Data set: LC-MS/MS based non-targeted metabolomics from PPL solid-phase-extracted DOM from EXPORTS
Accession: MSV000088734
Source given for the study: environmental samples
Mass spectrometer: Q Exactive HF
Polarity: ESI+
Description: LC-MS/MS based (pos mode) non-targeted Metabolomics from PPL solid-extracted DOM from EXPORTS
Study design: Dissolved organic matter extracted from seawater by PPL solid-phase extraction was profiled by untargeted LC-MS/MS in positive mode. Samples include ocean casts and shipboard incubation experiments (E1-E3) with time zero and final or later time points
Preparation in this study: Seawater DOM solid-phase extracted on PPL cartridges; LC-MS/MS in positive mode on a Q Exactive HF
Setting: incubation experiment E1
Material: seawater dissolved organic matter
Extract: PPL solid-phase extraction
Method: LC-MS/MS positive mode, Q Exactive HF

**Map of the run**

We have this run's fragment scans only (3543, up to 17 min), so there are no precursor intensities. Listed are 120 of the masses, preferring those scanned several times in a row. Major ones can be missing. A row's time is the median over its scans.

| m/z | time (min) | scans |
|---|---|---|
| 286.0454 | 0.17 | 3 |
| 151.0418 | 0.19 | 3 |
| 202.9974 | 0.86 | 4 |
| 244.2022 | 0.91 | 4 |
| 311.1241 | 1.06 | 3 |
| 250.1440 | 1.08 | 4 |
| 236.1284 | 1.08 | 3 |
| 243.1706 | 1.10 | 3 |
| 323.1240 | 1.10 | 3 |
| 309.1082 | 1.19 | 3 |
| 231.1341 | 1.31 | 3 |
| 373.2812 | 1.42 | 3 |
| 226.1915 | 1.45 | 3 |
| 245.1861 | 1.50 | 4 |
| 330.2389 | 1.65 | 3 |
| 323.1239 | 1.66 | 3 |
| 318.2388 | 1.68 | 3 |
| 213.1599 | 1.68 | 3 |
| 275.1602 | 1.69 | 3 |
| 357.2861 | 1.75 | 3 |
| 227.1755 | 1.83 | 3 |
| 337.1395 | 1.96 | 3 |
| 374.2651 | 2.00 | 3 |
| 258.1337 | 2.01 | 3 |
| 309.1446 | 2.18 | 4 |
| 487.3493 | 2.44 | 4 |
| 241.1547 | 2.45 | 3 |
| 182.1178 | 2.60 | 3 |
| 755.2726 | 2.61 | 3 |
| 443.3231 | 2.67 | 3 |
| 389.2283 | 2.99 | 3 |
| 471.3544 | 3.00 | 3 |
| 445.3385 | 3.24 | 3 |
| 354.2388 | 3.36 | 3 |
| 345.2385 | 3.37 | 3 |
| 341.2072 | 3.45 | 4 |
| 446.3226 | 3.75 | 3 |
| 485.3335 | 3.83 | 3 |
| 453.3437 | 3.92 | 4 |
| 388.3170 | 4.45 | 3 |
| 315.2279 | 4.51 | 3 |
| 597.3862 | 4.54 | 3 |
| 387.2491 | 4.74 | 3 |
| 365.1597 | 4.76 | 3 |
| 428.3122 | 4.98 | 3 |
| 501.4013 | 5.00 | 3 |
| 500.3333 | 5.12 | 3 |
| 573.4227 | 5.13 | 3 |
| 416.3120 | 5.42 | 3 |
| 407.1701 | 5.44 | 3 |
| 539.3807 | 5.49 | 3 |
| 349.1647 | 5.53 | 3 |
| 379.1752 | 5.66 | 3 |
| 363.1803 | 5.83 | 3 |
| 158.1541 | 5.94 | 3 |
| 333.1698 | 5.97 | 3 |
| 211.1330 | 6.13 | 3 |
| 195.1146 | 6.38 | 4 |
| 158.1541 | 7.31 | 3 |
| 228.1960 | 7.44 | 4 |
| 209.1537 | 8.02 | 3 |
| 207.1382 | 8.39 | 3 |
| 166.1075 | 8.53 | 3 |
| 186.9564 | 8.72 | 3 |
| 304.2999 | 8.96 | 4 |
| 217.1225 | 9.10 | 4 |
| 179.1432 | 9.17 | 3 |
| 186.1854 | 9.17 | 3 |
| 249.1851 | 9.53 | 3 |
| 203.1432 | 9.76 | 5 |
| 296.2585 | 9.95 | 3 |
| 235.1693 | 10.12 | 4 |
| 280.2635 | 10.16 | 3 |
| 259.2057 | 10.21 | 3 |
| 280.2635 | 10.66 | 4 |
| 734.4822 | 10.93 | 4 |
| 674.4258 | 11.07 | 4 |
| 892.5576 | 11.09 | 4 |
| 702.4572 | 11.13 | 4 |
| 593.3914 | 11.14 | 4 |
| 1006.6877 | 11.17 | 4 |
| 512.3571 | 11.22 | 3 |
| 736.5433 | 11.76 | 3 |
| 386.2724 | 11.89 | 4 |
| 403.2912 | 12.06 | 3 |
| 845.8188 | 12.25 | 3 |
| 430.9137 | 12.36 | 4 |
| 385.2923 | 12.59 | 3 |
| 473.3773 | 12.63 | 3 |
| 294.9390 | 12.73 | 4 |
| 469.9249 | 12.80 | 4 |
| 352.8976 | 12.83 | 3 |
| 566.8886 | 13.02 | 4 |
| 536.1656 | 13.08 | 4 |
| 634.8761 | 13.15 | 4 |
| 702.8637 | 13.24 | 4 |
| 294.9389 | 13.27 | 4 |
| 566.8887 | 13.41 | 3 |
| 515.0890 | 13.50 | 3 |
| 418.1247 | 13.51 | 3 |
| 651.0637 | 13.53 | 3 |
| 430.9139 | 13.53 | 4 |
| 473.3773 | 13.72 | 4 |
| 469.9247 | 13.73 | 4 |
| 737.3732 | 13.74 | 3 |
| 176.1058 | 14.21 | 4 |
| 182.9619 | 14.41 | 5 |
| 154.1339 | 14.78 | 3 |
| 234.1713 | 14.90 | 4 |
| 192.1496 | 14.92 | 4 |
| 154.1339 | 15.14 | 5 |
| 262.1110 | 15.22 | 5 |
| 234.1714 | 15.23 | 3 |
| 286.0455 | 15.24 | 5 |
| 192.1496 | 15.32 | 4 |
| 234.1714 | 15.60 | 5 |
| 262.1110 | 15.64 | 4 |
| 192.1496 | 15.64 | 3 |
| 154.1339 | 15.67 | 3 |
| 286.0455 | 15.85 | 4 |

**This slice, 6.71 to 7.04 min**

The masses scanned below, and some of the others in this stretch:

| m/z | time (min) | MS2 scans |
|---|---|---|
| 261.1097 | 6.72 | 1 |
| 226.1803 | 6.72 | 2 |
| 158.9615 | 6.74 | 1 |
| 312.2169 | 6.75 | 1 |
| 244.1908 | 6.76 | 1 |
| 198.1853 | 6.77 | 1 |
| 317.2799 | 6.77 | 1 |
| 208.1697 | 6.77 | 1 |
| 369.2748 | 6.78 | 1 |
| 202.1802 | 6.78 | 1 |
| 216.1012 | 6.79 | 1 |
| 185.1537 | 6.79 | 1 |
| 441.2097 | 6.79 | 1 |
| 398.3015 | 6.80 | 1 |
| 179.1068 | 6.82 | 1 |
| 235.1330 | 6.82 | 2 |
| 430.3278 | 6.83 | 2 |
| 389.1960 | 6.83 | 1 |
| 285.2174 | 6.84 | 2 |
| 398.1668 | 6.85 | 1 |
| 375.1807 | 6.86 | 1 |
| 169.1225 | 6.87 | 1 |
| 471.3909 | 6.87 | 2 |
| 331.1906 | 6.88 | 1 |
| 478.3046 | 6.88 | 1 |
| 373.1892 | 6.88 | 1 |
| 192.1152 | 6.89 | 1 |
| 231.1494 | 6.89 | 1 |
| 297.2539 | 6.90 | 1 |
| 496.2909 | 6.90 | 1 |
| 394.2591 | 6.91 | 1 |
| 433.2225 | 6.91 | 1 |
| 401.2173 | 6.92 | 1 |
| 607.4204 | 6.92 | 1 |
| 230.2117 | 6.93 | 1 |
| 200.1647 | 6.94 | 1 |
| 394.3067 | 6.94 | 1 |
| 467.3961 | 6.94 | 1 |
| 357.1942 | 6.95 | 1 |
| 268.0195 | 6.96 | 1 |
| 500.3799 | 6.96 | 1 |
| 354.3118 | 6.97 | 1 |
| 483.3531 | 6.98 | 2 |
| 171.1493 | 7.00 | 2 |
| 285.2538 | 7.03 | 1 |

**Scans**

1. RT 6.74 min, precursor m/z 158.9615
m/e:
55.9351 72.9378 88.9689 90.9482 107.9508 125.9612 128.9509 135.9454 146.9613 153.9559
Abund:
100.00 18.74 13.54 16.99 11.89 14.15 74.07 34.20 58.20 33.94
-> Likely salt cluster ion. Confidence 0.80.

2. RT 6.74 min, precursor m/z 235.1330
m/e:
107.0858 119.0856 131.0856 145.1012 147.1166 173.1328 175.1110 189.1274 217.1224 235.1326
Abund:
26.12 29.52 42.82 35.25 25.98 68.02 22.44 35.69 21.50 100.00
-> Likely formula C14H18O3 ([M+H]+, ion C14H19O3+). Confidence 0.84.
Fragment ions: 107.0858: C8H11+ (loss of C6H8O3) | 119.0856: C9H11+ (loss of C5H8O3) | 131.0856: C10H11+ (loss of C4H8O3) | 145.1012: C11H13+ (loss of C3H6O3) | 147.1166: C11H15+ (loss of C3H4O3) | 173.1328: C13H17+ (loss of CH2O3) | 189.1274: C13H17O+ (loss of CH2O2) | 217.1224: C14H17O2+ (loss of H2O) | 235.1326: C14H19O3+ precursor

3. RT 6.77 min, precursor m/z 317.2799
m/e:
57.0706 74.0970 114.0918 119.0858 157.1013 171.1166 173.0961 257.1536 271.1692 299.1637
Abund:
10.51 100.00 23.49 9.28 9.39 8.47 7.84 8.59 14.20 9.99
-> Small ions: 114.0918 C6H12NO+, 74.0970 C4H12N+. Formula candidates: C17H37N2O3+, score 0.33. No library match.

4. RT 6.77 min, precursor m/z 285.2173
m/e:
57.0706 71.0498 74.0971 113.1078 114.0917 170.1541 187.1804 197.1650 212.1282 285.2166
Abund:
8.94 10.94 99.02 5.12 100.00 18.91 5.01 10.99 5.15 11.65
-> Best ion formula, uncertain: C15H29N2O3+. A better scan would help confirm this. Confidence 0.77.
Fragment ions: 57.0706: C4H9+ | 71.0498: C4H7O+ | 74.0971: C4H12N+ | 113.1078: C6H13N2+ (loss of C9H16O3) | 114.0917: C6H12NO+ (loss of C9H17NO2) | 170.1541: C10H20NO+ (loss of C5H9NO2) | 187.1804: C10H23N2O+ (loss of C5H6O2) | 197.1650: C11H21N2O+ (loss of C4H8O2) | 212.1282: C11H18NO3+ (loss of C4H11N) | 285.2166: C15H29N2O3+ precursor

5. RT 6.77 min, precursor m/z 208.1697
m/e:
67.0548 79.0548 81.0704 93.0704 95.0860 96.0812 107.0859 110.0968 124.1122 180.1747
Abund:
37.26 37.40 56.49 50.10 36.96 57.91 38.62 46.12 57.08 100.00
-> Ion formula C13H22NO+; adduct and structure open. Confidence 0.97.
Fragment ions: 67.0548: C5H7+ (loss of C8H15NO) | 79.0548: C6H7+ (loss of C7H15NO) | 81.0704: C6H9+ (loss of C7H13NO) | 93.0704: C7H9+ (loss of C6H13NO) | 95.0860: C7H11+ (loss of C6H11NO) | 96.0812: C6H10N+ (loss of C7H12O) | 107.0859: C8H11+ (loss of C5H11NO) | 110.0968: C7H12N+ (loss of C6H10O) | 124.1122: C8H14N+ (loss of C5H8O) | 180.1747: C12H22N+ (loss of CO)

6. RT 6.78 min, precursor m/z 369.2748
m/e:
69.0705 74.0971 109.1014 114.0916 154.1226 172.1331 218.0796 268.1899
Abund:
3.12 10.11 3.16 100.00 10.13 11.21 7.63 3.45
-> Likely formula C20H36N2O4 ([M+H]+, ion C20H37N2O4+). Confidence 0.72.
Fragment ions: 74.0971: C4H12N+ | 114.0916: C6H12NO+ | 154.1226: C9H16NO+ | 172.1331: C9H18NO2+ (loss of C11H19NO2)

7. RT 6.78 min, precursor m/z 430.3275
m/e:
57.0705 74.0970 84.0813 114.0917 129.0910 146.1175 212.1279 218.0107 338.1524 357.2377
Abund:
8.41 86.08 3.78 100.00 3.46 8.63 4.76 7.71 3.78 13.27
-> Small ions: 114.0917 C6H12NO+, 74.0970 C4H12N+, 57.0705 C4H9+. Formula candidates: C22H44N3O5+, score 0.39. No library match.

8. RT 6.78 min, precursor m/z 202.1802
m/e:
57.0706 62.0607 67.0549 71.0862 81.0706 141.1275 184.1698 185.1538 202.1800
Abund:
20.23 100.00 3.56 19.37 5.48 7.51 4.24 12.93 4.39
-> [M+H]+ of C11H23NO2; best candidate, uncertain: N-(2-hydroxyethyl)nonanamide, CCCCCCCCC(=O)NCCO. Confidence 0.68. Likely class: Organonitrogen compounds.
Candidates for C11H23NO2 [M+H]+, with the chance of each: N-(2-hydroxyethyl)nonanamide, CCCCCCCCC(=O)NCCO 68% | other 32%
Fragment ions: 57.0706: C4H9+ (loss of C7H15NO2) | 62.0607: C2H8NO+ (loss of C9H16O) | 71.0862: C5H11+ (loss of C6H13NO2) | 81.0706: C6H9+ | 141.1275: C9H17O+ (loss of C2H7NO) | 184.1698: C11H22NO+ (loss of H2O) | 185.1538: C11H21O2+ (loss of NH3) | 202.1800: C11H24NO2+ precursor

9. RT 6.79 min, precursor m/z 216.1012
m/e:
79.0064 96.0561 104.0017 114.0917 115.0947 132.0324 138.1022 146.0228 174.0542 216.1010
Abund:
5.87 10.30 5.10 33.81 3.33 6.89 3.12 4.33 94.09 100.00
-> Ion formula C8H15ClN5+; adduct and structure open. Confidence 0.99. Likely class: Triazines. Possibly formed in the source.
Fragment ions: 96.0561: C4H6N3+ (loss of C4H9ClN2) | 132.0324: C4H7ClN3+ (loss of C4H8N2) | 174.0542: C5H9ClN5+ (loss of C3H6) | 216.1010: C8H15ClN5+ precursor

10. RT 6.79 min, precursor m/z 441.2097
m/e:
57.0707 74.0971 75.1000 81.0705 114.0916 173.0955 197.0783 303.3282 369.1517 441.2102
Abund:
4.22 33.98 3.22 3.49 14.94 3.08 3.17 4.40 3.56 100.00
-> Ion formula C20H34NaO9+; adduct and structure open. This ion alone may not settle the call.

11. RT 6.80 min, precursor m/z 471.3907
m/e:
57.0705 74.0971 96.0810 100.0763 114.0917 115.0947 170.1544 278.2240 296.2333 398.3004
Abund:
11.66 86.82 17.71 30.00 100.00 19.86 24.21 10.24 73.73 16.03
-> Small ions: 170.1544 C10H20NO+, 114.0917 C6H12NO+, 100.0763 C5H10NO+, 96.0810 C6H10N+, 74.0971 C4H12N+, 57.0705 C4H9+. No confident formula. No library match.

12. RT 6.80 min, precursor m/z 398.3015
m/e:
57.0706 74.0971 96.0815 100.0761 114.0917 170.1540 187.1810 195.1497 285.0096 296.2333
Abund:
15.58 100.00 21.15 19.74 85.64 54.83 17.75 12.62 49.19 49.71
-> Best ion formula, uncertain: C21H40N3O4+. This ion alone may not settle the call. Confidence 0.73.
Fragment ions: 57.0706: C4H9+ | 74.0971: C4H12N+ | 96.0815: C6H10N+ | 100.0761: C5H10NO+ | 114.0917: C6H12NO+ | 170.1540: C10H20NO+ | 187.1810: C10H23N2O+ | 195.1497: C11H19N2O+ | 296.2333: C16H30N3O2+ (loss of C5H10O2)

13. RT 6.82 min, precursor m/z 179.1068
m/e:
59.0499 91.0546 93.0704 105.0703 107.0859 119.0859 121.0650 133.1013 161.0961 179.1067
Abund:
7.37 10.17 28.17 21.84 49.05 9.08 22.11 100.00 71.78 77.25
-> Likely formula C11H14O2 ([M+H]+, ion C11H15O2+). Confidence 0.77.
Candidates, with the chance of each: Loliolide, CC1(C)CC(O)CC2(C)OC(=O)C=C12 as [M+H-H2O]+ 19% | 4a,7-dimethyl-6,8a-dihydro-5H-chromen-2-one, CC1=CC2OC(=O)C=CC2(C)CC1 as [M+H]+ 4% | other 77%
Fragment ions: 59.0499: C3H7O+ (loss of C8H8O) | 91.0546: C7H7+ (loss of C4H8O2) | 93.0704: C7H9+ (loss of C4H6O2) | 105.0703: C8H9+ (loss of C3H6O2) | 107.0859: C8H11+ (loss of C3H4O2) | 119.0859: C9H11+ (loss of C2H4O2) | 121.0650: C8H9O+ (loss of C3H6O) | 133.1013: C10H13+ (loss of CH2O2) | 161.0961: C11H13O+ (loss of H2O) | 179.1067: C11H15O2+ precursor

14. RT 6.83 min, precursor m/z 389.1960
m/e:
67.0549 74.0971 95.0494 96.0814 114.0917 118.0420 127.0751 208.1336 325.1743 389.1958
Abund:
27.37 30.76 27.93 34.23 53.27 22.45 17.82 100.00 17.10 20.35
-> Best ion formula, uncertain: C22H29O6+. Much of the strong signal is not assigned to this ion.

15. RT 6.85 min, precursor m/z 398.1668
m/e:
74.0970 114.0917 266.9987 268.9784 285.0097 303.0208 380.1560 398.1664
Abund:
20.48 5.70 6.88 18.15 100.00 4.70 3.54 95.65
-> Likely siloxane background ion. Confidence 0.95.

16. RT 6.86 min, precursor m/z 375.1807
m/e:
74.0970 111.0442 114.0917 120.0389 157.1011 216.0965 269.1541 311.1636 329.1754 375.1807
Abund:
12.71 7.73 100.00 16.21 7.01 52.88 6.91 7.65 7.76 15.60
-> Ion formula C21H27O6+; adduct and structure open. A better scan would help confirm this. Much of the strong signal is not assigned to this ion.

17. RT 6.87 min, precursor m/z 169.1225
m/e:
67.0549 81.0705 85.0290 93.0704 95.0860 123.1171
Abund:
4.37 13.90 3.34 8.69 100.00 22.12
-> Ion formula C10H17O2+; adduct and structure open. Confidence 1.00.
Fragment ions: 67.0549: C5H7+ (loss of C5H10O2) | 81.0705: C6H9+ (loss of C4H8O2) | 93.0704: C7H9+ (loss of C3H8O2) | 95.0860: C7H11+ (loss of C3H6O2) | 123.1171: C9H15+ (loss of CH2O2)

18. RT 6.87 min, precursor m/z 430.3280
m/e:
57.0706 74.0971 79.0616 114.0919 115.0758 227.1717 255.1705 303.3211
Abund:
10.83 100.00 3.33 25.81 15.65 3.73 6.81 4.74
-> Formula candidates: C22H44N3O5+, score 0.77. If right, neutral C22H43N3O5, [M+H]+. If C22H44N3O5+: peaks explained: 255.1705 C13H23N2O3+, 115.0758 C6H11O2+, 114.0919 C6H12NO+, 74.0971 C4H12N+, 57.0706 C4H9+. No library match.

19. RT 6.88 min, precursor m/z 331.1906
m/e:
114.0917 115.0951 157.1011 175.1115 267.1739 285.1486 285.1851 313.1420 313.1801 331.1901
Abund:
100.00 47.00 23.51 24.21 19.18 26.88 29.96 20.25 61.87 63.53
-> Ion formula C20H27O4+; adduct and structure open. Confidence 0.99.
Fragment ions: 157.1011: C12H13+ (loss of C8H14O4) | 175.1115: C12H15O+ (loss of C8H12O3) | 285.1486: C18H21O3+ (loss of C2H6O) | 285.1851: C19H25O2+ (loss of CH2O2) | 313.1801: C20H25O3+ (loss of H2O) | 331.1901: C20H27O4+ precursor

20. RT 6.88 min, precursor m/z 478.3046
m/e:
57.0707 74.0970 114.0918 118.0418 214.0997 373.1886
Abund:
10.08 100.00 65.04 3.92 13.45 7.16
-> Small ions: 114.0918 C6H12NO+, 74.0970 C4H12N+. No confident formula. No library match.

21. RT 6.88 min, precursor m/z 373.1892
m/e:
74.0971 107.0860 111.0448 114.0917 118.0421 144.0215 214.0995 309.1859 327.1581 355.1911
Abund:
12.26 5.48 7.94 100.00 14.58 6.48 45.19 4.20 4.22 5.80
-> Small ions: 114.0917 C6H12NO+, 111.0448 C6H7O2+, 107.0860 C8H11+, 74.0971 C4H12N+. No confident formula. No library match.

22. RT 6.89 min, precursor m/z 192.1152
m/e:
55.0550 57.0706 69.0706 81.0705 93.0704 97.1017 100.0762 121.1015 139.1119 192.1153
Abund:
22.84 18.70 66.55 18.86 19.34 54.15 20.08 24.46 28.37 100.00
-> Best ion formula, uncertain: C9H19ClNO+. This spectrum alone may not be enough to confirm it. Confidence 0.76.
Candidates for C9H18ClNO [M+H]+, with the chance of each: N-(4-chlorobutyl)pentanamide, CCCCC(=O)NCCCCCl 31% | N-(4-chlorobutyl)-3-methylbutanamide, CC(C)CC(=O)NCCCCCl 13% | other 56%
Fragment ions: 55.0550: C4H7+ (loss of C5H12ClNO) | 57.0706: C4H9+ (loss of C5H10ClNO) | 69.0706: C5H9+ (loss of C4H10ClNO) | 81.0705: C6H9+ | 93.0704: C7H9+ | 97.1017: C7H13+ (loss of C2H6ClNO) | 100.0762: C5H10NO+ (loss of C4H9Cl) | 192.1153: C9H19ClNO+ precursor

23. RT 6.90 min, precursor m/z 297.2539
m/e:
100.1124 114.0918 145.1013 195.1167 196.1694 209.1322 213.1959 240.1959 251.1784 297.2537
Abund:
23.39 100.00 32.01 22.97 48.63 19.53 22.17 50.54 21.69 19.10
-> Best ion formula, uncertain: C17H33N2O2+. This ion alone may not settle the call. Confidence 0.65.
Fragment ions: 100.1124: C6H14N+ (loss of C11H19NO2) | 114.0918: C6H12NO+ (loss of C11H21NO) | 145.1013: C11H13+ | 196.1694: C12H22NO+ (loss of C5H11NO) | 213.1959: C12H25N2O+ (loss of C5H8O) | 240.1959: C14H26NO2+ (loss of C3H7N) | 297.2537: C17H33N2O2+ precursor

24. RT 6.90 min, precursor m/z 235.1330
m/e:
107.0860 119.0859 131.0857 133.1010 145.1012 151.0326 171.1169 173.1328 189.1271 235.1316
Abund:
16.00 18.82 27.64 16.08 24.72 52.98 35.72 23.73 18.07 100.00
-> Neutral losses: CH2O2 to 189.1271, CH2O2 + H2O to 171.1169. Small ions: 173.1328 C13H17+, 145.1012 C11H13+, 131.0857 C10H11+, 119.0859 C9H11+, 107.0860 C8H11+. No confident formula. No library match.

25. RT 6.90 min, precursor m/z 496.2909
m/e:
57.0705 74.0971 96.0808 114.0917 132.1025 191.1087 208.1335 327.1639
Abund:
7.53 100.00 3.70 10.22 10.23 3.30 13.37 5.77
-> Best ion formula, uncertain: C26H42NO8+. This ion alone may not settle the call. Confidence 0.75.
Fragment ions: 57.0705: C4H9+ | 74.0971: C4H12N+ | 114.0917: C6H12NO+ | 132.1025: C6H14NO2+ | 208.1335: C12H18NO2+

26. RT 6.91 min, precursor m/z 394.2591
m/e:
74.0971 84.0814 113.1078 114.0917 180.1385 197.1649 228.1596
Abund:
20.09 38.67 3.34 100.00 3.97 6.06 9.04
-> Best ion formula, uncertain: C22H36NO5+. Confidence 0.80.
Fragment ions: 74.0971: C4H12N+ | 84.0814: C5H10N+ | 114.0917: C6H12NO+ | 228.1596: C12H22NO3+ (loss of C10H14O2)

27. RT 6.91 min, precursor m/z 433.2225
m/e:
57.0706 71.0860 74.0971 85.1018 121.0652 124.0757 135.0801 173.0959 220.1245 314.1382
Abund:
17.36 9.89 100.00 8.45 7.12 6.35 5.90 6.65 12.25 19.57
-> Best ion formula, uncertain: C24H33O7+. Much of the strong signal is not assigned to this ion.

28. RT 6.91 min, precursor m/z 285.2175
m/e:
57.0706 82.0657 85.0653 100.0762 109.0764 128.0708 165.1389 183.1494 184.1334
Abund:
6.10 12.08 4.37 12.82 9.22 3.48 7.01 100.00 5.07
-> Best ion formula, uncertain: C15H29N2O3+. Confidence 0.80.
Fragment ions: 57.0706: C4H9+ | 82.0657: C5H8N+ | 85.0653: C5H9O+ | 100.0762: C5H10NO+ (loss of C10H19NO2) | 109.0764: C6H9N2+ (loss of C9H20O3) | 165.1389: C10H17N2+ (loss of C5H12O3) | 183.1494: C10H19N2O+ (loss of C5H10O2) | 184.1334: C10H18NO2+ (loss of C5H11NO)

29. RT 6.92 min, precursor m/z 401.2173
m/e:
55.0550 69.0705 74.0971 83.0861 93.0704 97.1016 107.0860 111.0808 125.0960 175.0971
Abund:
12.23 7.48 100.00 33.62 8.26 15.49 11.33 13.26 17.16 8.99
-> Ion formula C20H33O8+; adduct and structure open. A better scan would help confirm this. Confidence 0.94.
Fragment ions: 55.0550: C4H7+ | 69.0705: C5H9+ | 83.0861: C6H11+ | 93.0704: C7H9+ | 97.1016: C7H13+ | 107.0860: C8H11+ | 111.0808: C7H11O+ | 125.0960: C8H13O+ | 175.0971: C8H15O4+

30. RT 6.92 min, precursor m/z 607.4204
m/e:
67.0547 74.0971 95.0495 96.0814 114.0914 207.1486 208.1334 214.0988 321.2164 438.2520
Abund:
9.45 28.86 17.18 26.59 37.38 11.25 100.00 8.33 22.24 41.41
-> Small ions: 114.0914 C6H12NO+, 96.0814 C6H10N+, 95.0495 C6H7O+, 74.0971 C4H12N+, 67.0547 C5H7+. No confident formula. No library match.

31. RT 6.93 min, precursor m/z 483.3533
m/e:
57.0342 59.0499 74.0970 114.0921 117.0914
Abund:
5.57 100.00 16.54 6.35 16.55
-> Likely PPG (8), CC(O)COC(C)COC(C)COC(C)COC(C)COC(C)COC(C)COC(C)CO or a close isomer (C24H50O9, [M+H]+). Confidence 0.78. Likely class: Organooxygen compounds.
Candidates for C24H50O9 [M+H]+, with the chance of each: PPG (8), CC(O)COC(C)COC(C)COC(C)COC(C)COC(C)COC(C)COC(C)CO 42% | CC(O)COC(C)COC(C)COC(C)COCC(C)OCC(C)OCC(C)OCC(C)O 6% | other 52%
Fragment ions: 57.0342: C3H5O+ | 59.0499: C3H7O+ | 117.0914: C6H13O2+

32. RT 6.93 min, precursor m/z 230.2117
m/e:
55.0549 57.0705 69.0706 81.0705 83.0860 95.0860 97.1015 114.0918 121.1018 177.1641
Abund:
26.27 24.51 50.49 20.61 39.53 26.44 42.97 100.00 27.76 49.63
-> Ion formula C13H28NO2+; adduct and structure open. Confidence 1.00.
Fragment ions: 55.0549: C4H7+ (loss of C9H21NO2) | 57.0705: C4H9+ (loss of C9H19NO2) | 69.0706: C5H9+ (loss of C8H19NO2) | 81.0705: C6H9+ | 83.0860: C6H11+ (loss of C7H17NO2) | 95.0860: C7H11+ | 97.1015: C7H13+ (loss of C6H15NO2) | 121.1018: C9H13+ | 177.1641: C13H21+ (loss of 2 H2O + NH3)

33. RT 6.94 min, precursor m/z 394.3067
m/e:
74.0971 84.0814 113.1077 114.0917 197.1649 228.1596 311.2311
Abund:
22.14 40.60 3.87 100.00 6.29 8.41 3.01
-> C22H40N3O3+ fits the precursor's mass; [M+H]+ of C22H39N3O3. Structure not assigned.
Fragment ions: 74.0971: C4H12N+ | 84.0814: C5H10N+ | 114.0917: C6H12NO+ | 197.1649: C11H21N2O+ (loss of C11H19NO2) | 228.1596: C12H22NO3+ (loss of C10H18N2)

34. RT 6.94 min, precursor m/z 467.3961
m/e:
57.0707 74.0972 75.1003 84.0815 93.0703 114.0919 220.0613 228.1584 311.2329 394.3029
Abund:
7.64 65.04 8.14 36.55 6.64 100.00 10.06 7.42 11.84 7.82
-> Formula candidates: C26H51N4O3+, score 0.62. If right, neutral C26H50N4O3, [M+H]+. If C26H51N4O3+: fragment formulas: 114.0919 C6H12NO+, 93.0703 C7H9+, 84.0815 C5H10N+, 74.0972 C4H12N+, 57.0707 C4H9+. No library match.

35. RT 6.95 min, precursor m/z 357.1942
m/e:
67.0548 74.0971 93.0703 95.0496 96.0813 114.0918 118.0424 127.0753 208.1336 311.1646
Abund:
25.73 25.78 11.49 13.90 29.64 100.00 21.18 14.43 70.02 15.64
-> Small ions: 127.0753 C7H11O2+, 114.0918 C6H12NO+, 96.0813 C6H10N+, 95.0496 C6H7O+, 93.0703 C7H9+, 74.0971 C4H12N+, 67.0548 C5H7+. Formula candidates: C17H30N2O4P+, score 0.12. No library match.

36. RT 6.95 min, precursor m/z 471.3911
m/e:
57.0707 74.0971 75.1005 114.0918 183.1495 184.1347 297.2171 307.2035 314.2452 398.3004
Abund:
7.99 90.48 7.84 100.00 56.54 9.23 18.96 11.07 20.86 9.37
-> Small ions: 114.0918 C6H12NO+, 74.0971 C4H12N+. Formula candidates: C25H51N4O4+, score 0.25. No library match.

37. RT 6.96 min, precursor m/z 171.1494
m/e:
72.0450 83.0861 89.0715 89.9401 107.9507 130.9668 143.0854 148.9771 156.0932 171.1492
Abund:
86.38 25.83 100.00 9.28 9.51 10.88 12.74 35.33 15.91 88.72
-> [M+H]+ of C9H18N2O; best candidate, uncertain: 3-Cyclohexyl-1,1-dimethylurea, CN(C)C(=O)NC1CCCCC1. Confidence 0.55.
Candidates for C9H18N2O [M+H]+, with the chance of each: 3-Cyclohexyl-1,1-dimethylurea, CN(C)C(=O)NC1CCCCC1 55% | other 45%
Fragment ions: 72.0450: C3H6NO+ (loss of C6H13N) | 83.0861: C6H11+ (loss of C3H8N2O) | 89.0715: C3H9N2O+ (loss of C6H10) | 171.1492: C9H19N2O+ precursor

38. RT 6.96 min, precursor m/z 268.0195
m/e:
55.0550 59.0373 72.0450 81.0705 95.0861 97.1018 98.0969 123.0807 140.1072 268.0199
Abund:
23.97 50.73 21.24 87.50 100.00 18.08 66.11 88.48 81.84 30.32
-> Formula candidates: C12H11ClNO2S+, score 0.87. If C12H11ClNO2S+: fragment formulas: 81.0705 C6H9+, 72.0450 C3H6NO+, 55.0550 C4H7+. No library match.

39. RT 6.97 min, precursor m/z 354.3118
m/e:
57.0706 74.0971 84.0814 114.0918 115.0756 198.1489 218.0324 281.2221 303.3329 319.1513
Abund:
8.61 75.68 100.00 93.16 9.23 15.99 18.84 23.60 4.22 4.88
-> Formula candidates: C20H40N3O2+, score 0.75. If right, neutral C20H39N3O2, [M+H]+. If C20H40N3O2+: assigned ions: 198.1489 C11H20NO2+, 115.0756 C6H11O2+, 114.0918 C6H12NO+, 84.0814 C5H10N+, 74.0971 C4H12N+, 57.0706 C4H9+. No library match.

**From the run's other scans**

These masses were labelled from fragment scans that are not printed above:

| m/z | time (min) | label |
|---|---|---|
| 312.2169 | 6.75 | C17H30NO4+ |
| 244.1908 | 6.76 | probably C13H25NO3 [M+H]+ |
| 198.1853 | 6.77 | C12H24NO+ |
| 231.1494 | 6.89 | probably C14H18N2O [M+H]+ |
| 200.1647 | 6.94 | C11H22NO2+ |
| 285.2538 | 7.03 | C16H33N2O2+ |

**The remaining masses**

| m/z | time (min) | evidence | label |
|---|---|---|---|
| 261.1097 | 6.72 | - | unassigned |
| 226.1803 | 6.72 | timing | probably [M+H-H2O]+ of the molecule that gives 244.1908 (C13H25NO3) |
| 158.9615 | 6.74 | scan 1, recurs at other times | probably a salt cluster ion (perhaps background, or a peak's tail) |
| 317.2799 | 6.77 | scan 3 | unassigned |
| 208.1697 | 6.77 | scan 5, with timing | probably [M+H-2H2O]+ of the molecule that gives 244.1908 (C13H25NO3) |
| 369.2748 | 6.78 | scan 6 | probably C20H36N2O4 [M+H]+ |
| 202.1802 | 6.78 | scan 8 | tentatively N-(2-hydroxyethyl)nonanamide, C11H23NO2 [M+H]+ |
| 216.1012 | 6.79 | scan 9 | C8H15ClN5+ |
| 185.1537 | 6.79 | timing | probably [M+H-NH3]+ of the molecule that gives 202.1802 (tentatively N-(2-hydroxyethyl)nonanamide) |
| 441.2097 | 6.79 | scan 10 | probably C20H34NaO9+ |
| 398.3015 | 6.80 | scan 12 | tentatively C21H40N3O4+ |
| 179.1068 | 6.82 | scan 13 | probably C11H14O2 [M+H]+ |
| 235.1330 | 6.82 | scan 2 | probably C14H18O3 [M+H]+ |
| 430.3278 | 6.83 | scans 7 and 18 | unassigned |
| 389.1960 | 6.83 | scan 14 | tentatively C22H29O6+ (the spectrum may be mixed) |
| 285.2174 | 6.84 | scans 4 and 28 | tentatively C15H29N2O3+ |
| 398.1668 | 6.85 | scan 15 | probably a siloxane background ion |
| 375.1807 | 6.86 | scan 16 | probably C21H27O6+ (the spectrum may be mixed) |
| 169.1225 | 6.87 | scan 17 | C10H17O2+ |
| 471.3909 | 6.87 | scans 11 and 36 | unassigned |
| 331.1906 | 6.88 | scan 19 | C20H27O4+ |
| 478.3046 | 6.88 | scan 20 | unassigned |
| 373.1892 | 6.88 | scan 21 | unassigned |
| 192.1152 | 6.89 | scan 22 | tentatively C9H19ClNO+ |
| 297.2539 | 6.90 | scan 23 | tentatively C17H33N2O2+ |
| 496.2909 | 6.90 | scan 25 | tentatively C26H42NO8+ |
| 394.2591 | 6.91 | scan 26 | tentatively C22H36NO5+ |
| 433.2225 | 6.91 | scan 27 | tentatively C24H33O7+ (the spectrum may be mixed) |
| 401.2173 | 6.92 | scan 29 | probably C20H33O8+ |
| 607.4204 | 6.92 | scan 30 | unassigned |
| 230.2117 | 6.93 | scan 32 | C13H28NO2+ |
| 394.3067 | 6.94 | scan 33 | probably C22H39N3O3 [M+H]+ |
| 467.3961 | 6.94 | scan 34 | unassigned |
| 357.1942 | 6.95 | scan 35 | unassigned |
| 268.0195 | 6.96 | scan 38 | unassigned |
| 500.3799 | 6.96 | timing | probably [M+NH4]+ of the molecule that gives 483.3531 (likely PPG (8) or an isomer), usually a lab contaminant |
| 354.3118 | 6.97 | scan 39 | unassigned |
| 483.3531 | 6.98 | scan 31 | likely PPG (8) or an isomer, C24H50O9 [M+H]+, usually a lab contaminant |
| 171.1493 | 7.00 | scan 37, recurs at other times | tentatively 3-Cyclohexyl-1,1-dimethylurea, C9H18N2O [M+H]+ (perhaps background, or a peak's tail) |

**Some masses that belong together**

- At 6.76 min, 3 masses probably come from one molecule, C13H25NO3: 244.1908 [M+H]+, 226.1803 [M+H-H2O]+ and 208.1697 [M+H-2H2O]+.
- At 6.78 min, 2 masses probably come from one molecule, tentatively N-(2-hydroxyethyl)nonanamide (C11H23NO2): 202.1802 [M+H]+ and 185.1537 [M+H-NH3]+.
- At 6.98 min, 2 masses probably come from one molecule, likely PPG (8) or an isomer (C24H50O9), usually a lab contaminant: 483.3531 [M+H]+ and 500.3799 [M+NH4]+.